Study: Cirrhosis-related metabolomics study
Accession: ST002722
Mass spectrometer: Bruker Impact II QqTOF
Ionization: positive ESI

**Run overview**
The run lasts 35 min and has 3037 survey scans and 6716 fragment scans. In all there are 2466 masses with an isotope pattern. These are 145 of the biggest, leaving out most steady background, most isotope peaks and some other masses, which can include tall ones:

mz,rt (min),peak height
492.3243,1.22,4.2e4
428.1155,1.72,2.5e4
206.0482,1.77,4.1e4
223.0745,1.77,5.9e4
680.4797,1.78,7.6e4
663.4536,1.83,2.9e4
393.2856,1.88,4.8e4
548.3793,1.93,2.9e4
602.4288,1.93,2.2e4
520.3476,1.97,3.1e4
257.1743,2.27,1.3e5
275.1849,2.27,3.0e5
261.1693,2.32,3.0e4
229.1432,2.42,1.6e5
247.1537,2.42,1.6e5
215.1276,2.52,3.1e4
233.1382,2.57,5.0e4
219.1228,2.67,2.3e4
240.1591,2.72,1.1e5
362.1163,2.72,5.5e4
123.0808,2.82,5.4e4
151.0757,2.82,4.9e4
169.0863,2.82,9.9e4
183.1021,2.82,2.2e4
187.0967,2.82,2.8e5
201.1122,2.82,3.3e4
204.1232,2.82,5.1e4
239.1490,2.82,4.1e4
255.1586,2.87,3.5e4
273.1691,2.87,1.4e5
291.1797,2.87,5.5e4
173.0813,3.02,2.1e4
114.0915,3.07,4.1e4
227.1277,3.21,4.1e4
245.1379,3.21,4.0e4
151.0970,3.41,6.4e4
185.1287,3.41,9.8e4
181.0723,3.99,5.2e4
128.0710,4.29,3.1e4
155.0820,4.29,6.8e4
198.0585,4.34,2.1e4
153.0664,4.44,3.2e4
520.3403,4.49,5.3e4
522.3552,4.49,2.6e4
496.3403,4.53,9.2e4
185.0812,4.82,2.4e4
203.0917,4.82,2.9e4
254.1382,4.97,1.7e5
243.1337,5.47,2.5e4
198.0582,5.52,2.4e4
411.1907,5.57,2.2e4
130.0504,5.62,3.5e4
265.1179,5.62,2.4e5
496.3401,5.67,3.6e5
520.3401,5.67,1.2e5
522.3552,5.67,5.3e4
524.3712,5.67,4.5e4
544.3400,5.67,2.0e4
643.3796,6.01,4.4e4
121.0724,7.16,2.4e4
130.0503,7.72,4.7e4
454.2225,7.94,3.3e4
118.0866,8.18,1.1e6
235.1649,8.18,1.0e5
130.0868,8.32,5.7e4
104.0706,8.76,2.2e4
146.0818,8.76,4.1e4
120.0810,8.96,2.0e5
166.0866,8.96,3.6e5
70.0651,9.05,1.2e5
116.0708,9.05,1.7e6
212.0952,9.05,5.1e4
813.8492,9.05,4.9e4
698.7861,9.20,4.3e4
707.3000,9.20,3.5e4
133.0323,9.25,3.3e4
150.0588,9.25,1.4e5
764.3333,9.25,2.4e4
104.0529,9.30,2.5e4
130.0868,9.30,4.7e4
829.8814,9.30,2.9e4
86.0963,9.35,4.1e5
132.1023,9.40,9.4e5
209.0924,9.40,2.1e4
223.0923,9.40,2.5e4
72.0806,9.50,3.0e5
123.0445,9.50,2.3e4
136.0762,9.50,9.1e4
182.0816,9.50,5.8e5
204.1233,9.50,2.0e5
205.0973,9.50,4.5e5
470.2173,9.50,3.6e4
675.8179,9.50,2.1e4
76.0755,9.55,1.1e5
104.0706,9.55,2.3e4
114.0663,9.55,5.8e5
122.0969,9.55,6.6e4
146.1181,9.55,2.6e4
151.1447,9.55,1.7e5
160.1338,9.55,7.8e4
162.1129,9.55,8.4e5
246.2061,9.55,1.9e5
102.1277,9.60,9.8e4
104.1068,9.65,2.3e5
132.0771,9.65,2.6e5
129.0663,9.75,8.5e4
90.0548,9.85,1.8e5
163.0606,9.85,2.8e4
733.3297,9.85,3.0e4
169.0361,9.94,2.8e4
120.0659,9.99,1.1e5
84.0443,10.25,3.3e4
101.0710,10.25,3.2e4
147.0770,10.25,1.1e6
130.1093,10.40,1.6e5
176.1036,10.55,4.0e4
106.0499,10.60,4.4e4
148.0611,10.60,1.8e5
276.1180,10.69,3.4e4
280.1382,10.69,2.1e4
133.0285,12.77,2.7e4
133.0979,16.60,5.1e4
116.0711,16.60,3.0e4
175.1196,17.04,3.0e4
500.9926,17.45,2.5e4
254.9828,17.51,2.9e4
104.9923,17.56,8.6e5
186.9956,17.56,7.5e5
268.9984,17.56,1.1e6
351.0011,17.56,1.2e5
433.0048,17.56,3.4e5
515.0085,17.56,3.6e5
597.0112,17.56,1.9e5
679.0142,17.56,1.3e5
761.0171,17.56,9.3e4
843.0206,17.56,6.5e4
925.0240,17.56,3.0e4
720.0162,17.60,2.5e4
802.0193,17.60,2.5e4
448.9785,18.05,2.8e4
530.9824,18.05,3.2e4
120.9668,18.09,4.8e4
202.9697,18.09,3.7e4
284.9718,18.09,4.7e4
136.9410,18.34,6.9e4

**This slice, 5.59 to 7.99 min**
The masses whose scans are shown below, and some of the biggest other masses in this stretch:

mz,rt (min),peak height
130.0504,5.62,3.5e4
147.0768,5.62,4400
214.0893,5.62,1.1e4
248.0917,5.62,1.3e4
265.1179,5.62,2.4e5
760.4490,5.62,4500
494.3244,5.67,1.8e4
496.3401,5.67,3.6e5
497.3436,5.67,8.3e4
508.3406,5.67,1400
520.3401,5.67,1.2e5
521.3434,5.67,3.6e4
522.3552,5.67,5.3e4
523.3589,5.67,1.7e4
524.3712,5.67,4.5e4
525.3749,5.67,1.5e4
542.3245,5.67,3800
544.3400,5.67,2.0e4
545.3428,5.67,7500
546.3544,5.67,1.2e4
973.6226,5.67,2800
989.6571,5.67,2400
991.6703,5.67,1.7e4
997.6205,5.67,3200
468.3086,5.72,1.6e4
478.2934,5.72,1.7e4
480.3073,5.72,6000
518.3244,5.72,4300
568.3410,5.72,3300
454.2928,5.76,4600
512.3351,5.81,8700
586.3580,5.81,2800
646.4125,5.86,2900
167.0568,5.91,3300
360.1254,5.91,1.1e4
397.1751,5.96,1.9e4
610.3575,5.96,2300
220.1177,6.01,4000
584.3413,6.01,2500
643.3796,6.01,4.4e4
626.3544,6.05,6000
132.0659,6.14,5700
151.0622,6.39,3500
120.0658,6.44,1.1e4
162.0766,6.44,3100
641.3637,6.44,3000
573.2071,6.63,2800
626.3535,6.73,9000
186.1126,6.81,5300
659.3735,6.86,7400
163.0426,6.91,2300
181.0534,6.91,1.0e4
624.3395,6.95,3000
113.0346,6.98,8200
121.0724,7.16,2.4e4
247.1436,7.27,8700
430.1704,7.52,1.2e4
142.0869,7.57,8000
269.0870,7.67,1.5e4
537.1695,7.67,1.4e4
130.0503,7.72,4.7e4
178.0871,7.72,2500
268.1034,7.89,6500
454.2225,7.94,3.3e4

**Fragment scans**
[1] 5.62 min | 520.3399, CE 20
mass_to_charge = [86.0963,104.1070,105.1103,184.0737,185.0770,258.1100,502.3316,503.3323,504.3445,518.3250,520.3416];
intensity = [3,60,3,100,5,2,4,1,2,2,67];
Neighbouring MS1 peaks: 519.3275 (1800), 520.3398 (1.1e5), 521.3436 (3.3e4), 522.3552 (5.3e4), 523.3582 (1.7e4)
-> LPC 18:2, C26H50NO7P, [M+H]+; lysophosphatidylcholine by its class-specific fragments. Double-bond position and branching are not determined.
Fragment ions:
  104.1070: C5H14NO+
  184.0737: C5H15NO4P+
  520.3416: precursor

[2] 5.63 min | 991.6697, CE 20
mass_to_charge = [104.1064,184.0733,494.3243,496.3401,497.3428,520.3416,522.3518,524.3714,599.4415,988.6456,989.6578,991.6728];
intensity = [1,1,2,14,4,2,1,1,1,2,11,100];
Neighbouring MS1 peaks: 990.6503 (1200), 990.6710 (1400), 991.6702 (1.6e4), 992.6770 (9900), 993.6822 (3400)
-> Best ion formula, uncertain: C48H101N2O14P2+.

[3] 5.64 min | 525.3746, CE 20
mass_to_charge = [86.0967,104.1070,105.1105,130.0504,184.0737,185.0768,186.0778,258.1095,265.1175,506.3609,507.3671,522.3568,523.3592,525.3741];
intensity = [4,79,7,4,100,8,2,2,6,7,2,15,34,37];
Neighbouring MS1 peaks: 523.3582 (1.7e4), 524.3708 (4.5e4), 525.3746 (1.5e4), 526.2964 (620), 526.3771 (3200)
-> Composition C26H55NO7P+; not identified further. What was isolated is the M+1 isotope of that ion.

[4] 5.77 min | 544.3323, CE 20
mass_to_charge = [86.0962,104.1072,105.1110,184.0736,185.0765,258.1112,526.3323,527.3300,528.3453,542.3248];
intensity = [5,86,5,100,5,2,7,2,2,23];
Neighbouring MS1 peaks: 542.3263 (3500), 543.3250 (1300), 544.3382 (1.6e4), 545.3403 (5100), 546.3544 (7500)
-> Probably LPC 20:4, C28H50NO7P, as [M+H]+.
Fragment ions:
  86.0962: C5H12N+
  104.1072: C5H14NO+
  184.0736: C5H15NO4P+
  526.3323: C28H49NO6P+

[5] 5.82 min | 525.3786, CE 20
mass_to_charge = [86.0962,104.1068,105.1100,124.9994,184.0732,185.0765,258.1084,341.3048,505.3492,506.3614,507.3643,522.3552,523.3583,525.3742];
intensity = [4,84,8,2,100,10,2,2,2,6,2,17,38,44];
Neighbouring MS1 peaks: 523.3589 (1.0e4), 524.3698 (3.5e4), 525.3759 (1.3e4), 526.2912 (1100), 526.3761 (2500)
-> Best ion formula, uncertain: C26H55NO7P+. What was isolated is the M+1 isotope of that ion.

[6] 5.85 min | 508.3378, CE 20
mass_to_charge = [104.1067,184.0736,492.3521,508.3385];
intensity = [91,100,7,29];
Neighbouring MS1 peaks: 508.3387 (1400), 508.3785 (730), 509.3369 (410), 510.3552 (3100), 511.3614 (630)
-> Probably LPC 17:1, C25H50NO7P, as [M+H]+.
Fragment ions:
  104.1067: C5H14NO+
  184.0736: C5H15NO4P+
  508.3385: precursor

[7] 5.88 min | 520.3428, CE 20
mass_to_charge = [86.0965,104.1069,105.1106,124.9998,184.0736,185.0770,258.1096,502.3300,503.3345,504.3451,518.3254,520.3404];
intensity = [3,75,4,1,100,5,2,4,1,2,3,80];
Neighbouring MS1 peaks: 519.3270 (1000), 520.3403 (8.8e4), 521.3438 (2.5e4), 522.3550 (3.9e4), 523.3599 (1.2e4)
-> Fragments are those of a lysophosphatidylcholine. Mass fits LPC 18:2, C26H50NO7P, as [M+H]+. The chain is known only by its carbons and double bonds.
Fragment ions:
  104.1069: C5H14NO+
  184.0736: C5H15NO4P+
  502.3300: C26H49NO6P+
  520.3404: precursor

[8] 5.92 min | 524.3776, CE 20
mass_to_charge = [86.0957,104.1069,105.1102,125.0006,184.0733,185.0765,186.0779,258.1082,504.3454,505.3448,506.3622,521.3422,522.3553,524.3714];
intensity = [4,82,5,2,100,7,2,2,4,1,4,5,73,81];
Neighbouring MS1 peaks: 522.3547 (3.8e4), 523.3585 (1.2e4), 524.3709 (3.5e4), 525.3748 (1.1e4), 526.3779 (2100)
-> Composition C26H55NO7P+; not identified further. This scan alone may not settle the call.
Fragment ions:
  104.1069: C5H14NO+
  184.0733: C5H15NO4P+
  506.3622: C26H53NO6P+
  524.3714: precursor

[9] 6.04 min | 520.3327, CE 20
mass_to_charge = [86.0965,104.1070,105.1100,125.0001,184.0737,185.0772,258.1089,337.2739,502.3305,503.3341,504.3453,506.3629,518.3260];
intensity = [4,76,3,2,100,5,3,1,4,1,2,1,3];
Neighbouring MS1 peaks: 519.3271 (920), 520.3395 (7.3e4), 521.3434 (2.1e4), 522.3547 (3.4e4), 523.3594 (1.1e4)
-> Ion C26H51NO7P+, likely [M+H]+ of C26H50NO7P; structure open.
Fragment ions:
  104.1070: C5H14NO+
  184.0737: C5H15NO4P+
  502.3305: C26H49NO6P+

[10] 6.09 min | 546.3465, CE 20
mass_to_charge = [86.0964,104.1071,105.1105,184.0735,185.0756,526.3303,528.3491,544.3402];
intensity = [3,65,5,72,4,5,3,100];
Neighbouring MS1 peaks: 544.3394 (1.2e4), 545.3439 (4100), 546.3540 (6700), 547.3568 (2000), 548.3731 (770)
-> Best ion formula, uncertain: C26H54NNaO7P+. Another ion of the same compound would help confirm this.
Fragment ions:
  104.1071: C5H14NO+

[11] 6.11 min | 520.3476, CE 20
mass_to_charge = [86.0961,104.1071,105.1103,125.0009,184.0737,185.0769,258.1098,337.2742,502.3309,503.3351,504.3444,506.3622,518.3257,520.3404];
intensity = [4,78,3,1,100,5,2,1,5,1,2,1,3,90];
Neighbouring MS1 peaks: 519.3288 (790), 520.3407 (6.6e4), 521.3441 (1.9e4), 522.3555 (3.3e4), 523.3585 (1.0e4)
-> Ion C26H51NO7P+, likely [M+H]+ of C26H50NO7P; structure open.
Fragment ions:
  104.1071: C5H14NO+
  184.0737: C5H15NO4P+
  502.3309: C26H49NO6P+
  520.3404: precursor

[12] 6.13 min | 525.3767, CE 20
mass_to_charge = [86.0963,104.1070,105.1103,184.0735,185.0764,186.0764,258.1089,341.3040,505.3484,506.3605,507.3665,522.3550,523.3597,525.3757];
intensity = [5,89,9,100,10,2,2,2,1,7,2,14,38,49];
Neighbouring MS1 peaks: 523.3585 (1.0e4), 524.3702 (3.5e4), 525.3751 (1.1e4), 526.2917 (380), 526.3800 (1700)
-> Composition C26H55NO7P+; not identified further. Class: Glycerophospholipids. What was isolated is the M+1 isotope of that ion.

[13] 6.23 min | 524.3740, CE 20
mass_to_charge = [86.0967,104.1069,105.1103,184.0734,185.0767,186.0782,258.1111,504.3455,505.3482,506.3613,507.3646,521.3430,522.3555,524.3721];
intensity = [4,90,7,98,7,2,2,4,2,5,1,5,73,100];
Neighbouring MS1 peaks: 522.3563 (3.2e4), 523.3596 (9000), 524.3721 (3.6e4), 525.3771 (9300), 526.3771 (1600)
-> LPC 18:0, C26H54NO7P, [M+H]+; lysophosphatidylcholine by its class-specific fragments. Branching and the place of the chain on the backbone are not determined.
Fragment ions:
  104.1069: C5H14NO+
  184.0734: C5H15NO4P+
  506.3613: C26H53NO6P+
  524.3721: precursor

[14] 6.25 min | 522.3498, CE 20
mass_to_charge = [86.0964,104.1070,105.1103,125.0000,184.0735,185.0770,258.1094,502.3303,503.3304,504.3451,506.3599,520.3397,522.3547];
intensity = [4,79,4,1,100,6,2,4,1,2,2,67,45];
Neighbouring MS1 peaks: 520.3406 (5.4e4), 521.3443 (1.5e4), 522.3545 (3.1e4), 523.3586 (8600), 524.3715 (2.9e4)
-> Composition C26H53NO7P+; not identified further. Class: Glycerophospholipids. This scan alone may not settle the call.
Fragment ions:
  86.0964: C5H12N+
  104.1070: C5H14NO+
  184.0735: C5H15NO4P+
  522.3547: precursor

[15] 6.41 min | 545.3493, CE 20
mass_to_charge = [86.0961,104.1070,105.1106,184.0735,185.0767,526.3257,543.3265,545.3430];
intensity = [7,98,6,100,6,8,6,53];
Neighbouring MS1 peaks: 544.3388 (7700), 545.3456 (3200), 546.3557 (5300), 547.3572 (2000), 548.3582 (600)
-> A weak lead: LPC 20:4, C28H50NO7P, [M+H]+. What was isolated is the M+1 isotope of that ion.

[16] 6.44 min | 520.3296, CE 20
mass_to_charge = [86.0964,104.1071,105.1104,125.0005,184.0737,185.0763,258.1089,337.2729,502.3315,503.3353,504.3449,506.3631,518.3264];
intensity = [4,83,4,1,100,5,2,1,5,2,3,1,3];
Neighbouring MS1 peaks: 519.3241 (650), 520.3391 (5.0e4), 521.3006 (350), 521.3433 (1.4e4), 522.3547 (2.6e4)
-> A weak lead: LPC 18:3, C26H48NO7P, [M+H]+. What was isolated is the M+2 isotope of that ion.

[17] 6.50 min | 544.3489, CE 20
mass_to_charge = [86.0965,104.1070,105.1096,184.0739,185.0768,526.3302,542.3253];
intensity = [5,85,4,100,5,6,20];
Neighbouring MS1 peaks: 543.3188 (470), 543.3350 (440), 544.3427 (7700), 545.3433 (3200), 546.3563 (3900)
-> Fragments with one fitting formula: 104.1070 C5H14NO+, 86.0965 C5H12N+. Possible markers: 104.1070 (choline). No formula scored well. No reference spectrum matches.

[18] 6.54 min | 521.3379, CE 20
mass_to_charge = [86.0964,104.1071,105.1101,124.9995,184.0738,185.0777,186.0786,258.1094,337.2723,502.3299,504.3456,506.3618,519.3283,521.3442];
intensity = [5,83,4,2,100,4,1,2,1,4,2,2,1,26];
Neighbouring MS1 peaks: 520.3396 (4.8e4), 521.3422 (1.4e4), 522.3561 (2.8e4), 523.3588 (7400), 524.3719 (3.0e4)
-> A weak lead: LPC 18:2, C26H50NO7P, [M+H]+. What was isolated is the M+1 isotope of that ion.

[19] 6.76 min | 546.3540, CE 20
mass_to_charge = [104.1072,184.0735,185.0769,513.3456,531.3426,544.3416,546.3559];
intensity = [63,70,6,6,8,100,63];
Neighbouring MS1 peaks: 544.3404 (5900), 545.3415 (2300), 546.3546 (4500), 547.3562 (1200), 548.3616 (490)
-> This mass peaks at the same time as that of scan 13, and together they fit one molecule, C26H54NO7P, as [M+H]+ there and [M+Na]+ here. So this ion is probably C26H54NNaO7P+.
Fragment ions:
  104.1072: C5H14NO+
  546.3559: precursor

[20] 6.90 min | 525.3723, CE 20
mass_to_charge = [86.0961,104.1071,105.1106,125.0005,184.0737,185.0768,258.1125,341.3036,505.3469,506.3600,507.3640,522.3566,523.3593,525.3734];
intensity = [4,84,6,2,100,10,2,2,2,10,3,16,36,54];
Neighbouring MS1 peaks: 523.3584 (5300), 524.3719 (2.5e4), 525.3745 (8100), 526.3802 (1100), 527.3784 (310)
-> Composition C26H55NO7P+; not identified further. Class: Glycerophospholipids. What was isolated is the M+1 isotope of that ion.

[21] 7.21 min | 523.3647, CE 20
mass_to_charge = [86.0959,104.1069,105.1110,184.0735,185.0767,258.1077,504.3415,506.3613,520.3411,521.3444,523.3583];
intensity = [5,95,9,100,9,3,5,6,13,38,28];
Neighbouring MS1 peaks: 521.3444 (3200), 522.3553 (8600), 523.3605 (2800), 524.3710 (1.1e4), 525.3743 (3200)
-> Fragments with one fitting formula: 104.1069 C5H14NO+, 86.0959 C5H12N+. Possible markers: 104.1069 (choline). No formula scored well. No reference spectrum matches.

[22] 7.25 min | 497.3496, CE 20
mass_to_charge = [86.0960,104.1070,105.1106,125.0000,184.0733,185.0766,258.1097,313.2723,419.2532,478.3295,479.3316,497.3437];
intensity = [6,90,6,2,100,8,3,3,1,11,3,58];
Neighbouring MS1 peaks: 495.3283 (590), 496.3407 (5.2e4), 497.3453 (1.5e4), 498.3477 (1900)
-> Fragments with one fitting formula: 104.1070 C5H14NO+, 86.0960 C5H12N+. Possible markers: 104.1070 (choline). No formula scored well. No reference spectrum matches.

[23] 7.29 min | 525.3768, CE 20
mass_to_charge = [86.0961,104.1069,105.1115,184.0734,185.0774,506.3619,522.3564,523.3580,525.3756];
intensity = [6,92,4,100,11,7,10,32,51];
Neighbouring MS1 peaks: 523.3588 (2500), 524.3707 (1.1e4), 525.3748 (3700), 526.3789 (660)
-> Composition C26H55NO7P+; not identified further. What was isolated is the M+1 isotope of that ion.

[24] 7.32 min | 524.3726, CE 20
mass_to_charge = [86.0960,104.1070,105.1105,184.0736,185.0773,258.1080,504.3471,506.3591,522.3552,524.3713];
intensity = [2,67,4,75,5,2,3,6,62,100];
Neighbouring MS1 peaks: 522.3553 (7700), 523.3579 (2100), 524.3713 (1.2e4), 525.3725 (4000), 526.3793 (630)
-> lysophosphatidylcholine; LPC 18:0; C26H54NO7P; [M+H]+. The spectrum gives chain length, not branching or attachment site.
Fragment ions:
  104.1070: C5H14NO+
  184.0736: C5H15NO4P+
  506.3591: C26H53NO6P+
  524.3713: precursor

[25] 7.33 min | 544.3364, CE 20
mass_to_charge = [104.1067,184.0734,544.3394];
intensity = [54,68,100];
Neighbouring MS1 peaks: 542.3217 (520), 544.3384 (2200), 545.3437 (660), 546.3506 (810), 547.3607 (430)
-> Probably LPC 20:4, C28H50NO7P, as [M+H]+.
Fragment ions:
  104.1067: C5H14NO+
  184.0734: C5H15NO4P+
  544.3394: precursor

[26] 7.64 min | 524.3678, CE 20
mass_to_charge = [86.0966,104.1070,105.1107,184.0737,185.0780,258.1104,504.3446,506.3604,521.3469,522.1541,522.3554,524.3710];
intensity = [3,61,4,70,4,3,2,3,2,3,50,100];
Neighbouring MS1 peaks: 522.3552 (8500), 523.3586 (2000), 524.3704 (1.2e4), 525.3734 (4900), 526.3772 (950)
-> Level 3: C26H54NO7P | [M+H]+ | LPC 18:0 or isomer. Branching and the place of the chain on the backbone are not determined.
Fragment ions:
  86.0966: C5H12N+
  104.1070: C5H14NO+
  184.0737: C5H15NO4P+
  506.3604: C26H53NO6P+
  524.3710: precursor

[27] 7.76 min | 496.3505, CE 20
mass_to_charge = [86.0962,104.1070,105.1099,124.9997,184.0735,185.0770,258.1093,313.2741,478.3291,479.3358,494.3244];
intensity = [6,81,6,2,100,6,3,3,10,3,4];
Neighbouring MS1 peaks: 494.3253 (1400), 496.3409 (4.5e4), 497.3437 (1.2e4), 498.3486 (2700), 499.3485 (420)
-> Fragments with one fitting formula: 104.1070 C5H14NO+, 86.0962 C5H12N+. Possible markers: 104.1070 (choline). No formula scored well. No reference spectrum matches.

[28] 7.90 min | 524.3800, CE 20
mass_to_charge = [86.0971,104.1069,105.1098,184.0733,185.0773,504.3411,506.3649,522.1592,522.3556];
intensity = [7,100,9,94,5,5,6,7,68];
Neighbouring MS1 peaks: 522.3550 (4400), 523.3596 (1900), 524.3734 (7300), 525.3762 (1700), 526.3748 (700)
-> Fragments with one fitting formula: 104.1069 C5H14NO+, 86.0971 C5H12N+. Possible markers: 104.1069 (choline). No formula scored well. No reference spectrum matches.

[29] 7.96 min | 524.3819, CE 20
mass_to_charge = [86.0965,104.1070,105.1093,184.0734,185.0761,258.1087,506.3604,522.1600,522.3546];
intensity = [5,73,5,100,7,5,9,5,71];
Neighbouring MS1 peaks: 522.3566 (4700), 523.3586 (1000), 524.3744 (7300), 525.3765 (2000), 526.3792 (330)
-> Fragments with one fitting formula: 104.1070 C5H14NO+, 86.0965 C5H12N+. Possible markers: 104.1070 (choline). No formula scored well. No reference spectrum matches.

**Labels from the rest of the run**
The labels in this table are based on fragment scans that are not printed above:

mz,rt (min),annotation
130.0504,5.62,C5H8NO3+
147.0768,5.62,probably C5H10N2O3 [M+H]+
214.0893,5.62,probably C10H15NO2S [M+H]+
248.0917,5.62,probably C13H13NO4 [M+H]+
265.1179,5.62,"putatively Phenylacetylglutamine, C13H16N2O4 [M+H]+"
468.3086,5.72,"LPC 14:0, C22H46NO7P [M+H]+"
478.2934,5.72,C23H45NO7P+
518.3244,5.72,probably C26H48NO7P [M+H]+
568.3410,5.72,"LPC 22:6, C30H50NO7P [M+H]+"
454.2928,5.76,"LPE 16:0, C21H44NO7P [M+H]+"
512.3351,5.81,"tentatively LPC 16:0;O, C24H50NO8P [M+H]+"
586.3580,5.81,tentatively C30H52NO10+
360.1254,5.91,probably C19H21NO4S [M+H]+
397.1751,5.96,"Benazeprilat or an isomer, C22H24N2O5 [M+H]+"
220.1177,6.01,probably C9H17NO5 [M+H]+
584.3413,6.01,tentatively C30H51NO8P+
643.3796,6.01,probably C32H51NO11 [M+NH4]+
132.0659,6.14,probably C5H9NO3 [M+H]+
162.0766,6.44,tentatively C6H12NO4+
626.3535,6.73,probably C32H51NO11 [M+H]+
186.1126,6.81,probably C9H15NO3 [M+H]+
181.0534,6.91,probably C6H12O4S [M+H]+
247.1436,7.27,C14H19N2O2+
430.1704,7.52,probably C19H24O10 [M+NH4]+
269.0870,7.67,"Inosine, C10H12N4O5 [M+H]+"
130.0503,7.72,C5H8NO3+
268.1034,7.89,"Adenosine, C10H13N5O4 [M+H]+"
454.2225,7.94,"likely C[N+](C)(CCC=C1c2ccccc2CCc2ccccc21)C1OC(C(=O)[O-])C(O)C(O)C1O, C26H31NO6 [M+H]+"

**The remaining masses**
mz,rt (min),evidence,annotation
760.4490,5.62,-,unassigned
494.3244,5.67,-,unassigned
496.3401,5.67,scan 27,unassigned
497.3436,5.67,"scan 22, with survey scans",probably an isotope peak of 496.3401
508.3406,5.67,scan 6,"likely LPC 17:1, C25H50NO7P [M+H]+, often an added standard"
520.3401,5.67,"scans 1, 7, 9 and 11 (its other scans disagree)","LPC 18:2, C26H50NO7P [M+H]+"
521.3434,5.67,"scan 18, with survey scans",probably an isotope peak of 520.3401
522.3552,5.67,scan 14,probably C26H53NO7P+
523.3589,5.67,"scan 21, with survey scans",probably an isotope peak of 522.3552
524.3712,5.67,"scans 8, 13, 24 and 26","LPC 18:0, C26H54NO7P [M+H]+"
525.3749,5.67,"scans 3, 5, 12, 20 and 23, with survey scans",probably an isotope peak of 524.3712
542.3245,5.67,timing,probably [M+Na]+ of the molecule that gives 520.3401 (LPC 18:2)
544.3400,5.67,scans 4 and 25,"likely LPC 20:4, C28H50NO7P [M+H]+"
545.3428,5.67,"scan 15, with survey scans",probably an isotope peak of 544.3400
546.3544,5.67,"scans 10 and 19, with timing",probably [M+Na]+ of the molecule that gives 524.3712 (LPC 18:0)
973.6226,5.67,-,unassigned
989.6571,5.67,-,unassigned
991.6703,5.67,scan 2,tentatively C48H101N2O14P2+
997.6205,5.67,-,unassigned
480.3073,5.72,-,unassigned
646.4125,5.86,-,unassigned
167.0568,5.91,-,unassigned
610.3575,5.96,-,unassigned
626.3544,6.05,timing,probably [M+H]+ of the molecule that gives 643.3796 (C32H51NO11)
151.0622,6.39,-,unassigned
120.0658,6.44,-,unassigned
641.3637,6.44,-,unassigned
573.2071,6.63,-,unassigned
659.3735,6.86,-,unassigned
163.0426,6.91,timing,probably [M+H-H2O]+ of the molecule that gives 181.0534 (C6H12O4S)
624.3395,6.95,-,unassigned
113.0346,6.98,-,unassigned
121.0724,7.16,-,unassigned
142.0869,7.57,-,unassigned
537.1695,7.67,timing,probably [2M+H]+ of the molecule that gives 269.0870 (Inosine)
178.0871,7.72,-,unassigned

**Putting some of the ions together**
- At 5.67 min, 2 masses probably come from one molecule, LPC 18:2 (C26H50NO7P): 520.3401 [M+H]+ and 542.3245 [M+Na]+.
- At 5.67 min, 2 masses probably come from one molecule, LPC 18:0 (C26H54NO7P): 524.3712 [M+H]+ and 546.3544 [M+Na]+.
- At 6.01 min, 2 masses probably come from one molecule, C32H51NO11: 643.3796 [M+NH4]+ and 626.3544 [M+H]+.
- At 6.91 min, 2 masses probably come from one molecule, C6H12O4S: 181.0534 [M+H]+ and 163.0426 [M+H-H2O]+.
- At 7.67 min, 2 masses probably come from one molecule, Inosine (C10H12N4O5): 269.0870 [M+H]+ and 537.1695 [2M+H]+.